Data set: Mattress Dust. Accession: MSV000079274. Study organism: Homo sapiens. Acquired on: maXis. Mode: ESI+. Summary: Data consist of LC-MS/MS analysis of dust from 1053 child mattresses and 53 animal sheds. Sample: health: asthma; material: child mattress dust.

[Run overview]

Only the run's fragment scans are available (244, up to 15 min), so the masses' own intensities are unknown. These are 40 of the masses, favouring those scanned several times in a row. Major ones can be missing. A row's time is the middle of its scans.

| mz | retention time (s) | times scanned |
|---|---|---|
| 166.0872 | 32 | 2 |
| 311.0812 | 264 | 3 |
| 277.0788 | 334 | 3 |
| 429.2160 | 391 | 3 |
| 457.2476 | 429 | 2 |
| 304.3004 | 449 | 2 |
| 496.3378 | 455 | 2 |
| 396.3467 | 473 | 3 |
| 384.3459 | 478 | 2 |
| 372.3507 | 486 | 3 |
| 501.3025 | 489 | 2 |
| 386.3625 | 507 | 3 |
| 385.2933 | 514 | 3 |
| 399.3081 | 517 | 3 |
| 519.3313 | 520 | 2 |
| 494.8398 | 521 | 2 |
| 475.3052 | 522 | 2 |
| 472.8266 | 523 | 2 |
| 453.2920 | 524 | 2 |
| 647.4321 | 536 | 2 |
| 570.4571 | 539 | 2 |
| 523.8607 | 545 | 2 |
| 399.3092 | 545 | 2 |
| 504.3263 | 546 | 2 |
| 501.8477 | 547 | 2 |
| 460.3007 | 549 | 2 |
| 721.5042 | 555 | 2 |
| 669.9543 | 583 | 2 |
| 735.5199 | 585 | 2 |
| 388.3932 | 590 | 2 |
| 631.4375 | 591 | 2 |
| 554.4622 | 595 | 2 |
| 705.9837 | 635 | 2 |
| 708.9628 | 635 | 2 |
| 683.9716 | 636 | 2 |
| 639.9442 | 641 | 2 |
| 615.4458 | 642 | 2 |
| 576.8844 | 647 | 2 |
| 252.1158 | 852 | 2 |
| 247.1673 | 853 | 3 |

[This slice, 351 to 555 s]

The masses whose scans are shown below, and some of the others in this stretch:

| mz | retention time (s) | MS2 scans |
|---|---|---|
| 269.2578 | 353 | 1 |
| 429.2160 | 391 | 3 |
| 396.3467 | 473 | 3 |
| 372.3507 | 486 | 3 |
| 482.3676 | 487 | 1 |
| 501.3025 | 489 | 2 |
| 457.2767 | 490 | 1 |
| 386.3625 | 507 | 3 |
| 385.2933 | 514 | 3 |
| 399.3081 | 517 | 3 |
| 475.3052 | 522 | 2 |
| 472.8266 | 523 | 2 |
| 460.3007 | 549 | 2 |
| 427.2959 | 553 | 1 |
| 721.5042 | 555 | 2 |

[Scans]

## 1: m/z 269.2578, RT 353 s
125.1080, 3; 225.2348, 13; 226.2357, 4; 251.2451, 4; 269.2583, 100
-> Ion formula probably C16H33N2O+. (p = 0.64).
Peaks: 125.1080 = C7H13N2+ (C9H20O lost); 225.2348 = C14H29N2+ (C2H4O lost); 251.2451 = C16H31N2+ (H2O lost); 269.2583 = C16H33N2O+ (precursor)
Structure candidates for C16H32N2O [M+H]+, most likely first: 2-(2-undecyl-4,5-dihydroimidazol-1-yl)ethanol, CCCCCCCCCCCC1=NCCN1CCO, p=0.42; 3-(4,5-dihydro-1H-imidazol-2-yl)tridecan-2-ol, CCCCCCCCCCC(C1=NCCN1)C(C)O, p=0.03; other, p=0.55

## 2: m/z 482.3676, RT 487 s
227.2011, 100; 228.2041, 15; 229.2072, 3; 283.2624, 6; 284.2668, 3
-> [M+NH4]+ of C24H48O8; probably CCCCCCCCCCCC(=O)OCCOCCOCCOCCOCCOCCO or a near isomer. (p = 0.76).
Peaks: 227.2011 = C14H27O2+

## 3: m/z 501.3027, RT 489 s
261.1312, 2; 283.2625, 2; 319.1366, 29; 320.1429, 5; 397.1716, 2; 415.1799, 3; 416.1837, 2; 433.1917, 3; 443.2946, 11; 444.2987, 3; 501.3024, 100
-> [M+Na]+ of C24H46O9; probably CCCCCCCCCCCC(=O)OCCOCCOCCOCCOCCOCC(=O)O or a near isomer. (p = 0.72). Class: Carboxylic acids and derivatives.
Peaks: 283.2625 = C18H35O2+; 443.2946 = C22H44NaO7+ (C2H2O2 lost); 501.3024 = C24H46NaO9+ (precursor)

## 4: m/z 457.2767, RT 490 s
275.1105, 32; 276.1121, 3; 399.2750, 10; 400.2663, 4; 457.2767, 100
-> [M+Na]+ of C22H42O8; a weak lead is CCCCCCCCCCCC(=O)OCCOCCOCCOCCOCC(=O)O or something close to it. This scan alone may not settle the call. (p = 0.64)

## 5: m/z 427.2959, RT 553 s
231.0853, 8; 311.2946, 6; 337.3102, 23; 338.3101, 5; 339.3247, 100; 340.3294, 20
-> Formula candidates: C24H44O4P+, score 0.16.

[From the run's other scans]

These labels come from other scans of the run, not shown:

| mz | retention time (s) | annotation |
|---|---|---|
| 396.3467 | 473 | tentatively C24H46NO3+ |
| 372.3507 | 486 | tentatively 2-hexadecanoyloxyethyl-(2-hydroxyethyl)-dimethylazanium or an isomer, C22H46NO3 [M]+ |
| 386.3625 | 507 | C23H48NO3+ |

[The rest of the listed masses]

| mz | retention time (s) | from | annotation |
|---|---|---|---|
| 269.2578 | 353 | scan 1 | tentatively C16H33N2O+ |
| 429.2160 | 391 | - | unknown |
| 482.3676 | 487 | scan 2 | likely CCCCCCCCCCCC(=O)OCCOCCOCCOCCOCCOCCO or an isomer, C24H48O8 [M+NH4]+, usually a lab contaminant |
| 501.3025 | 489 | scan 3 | likely CCCCCCCCCCCC(=O)OCCOCCOCCOCCOCCOCC(=O)O or an isomer, C24H46O9 [M+Na]+, usually a lab contaminant |
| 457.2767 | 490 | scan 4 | tentatively CCCCCCCCCCCC(=O)OCCOCCOCCOCCOCC(=O)O or an isomer, C22H42O8 [M+Na]+, usually a lab contaminant |
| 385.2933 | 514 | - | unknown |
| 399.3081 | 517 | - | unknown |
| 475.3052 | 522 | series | likely a PEG-type polymer or detergent, in a series with steps of C2H4O |
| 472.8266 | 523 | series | likely a PEG-type polymer or detergent, in a series with steps of C2H4O |
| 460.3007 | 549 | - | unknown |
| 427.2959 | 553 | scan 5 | unknown |
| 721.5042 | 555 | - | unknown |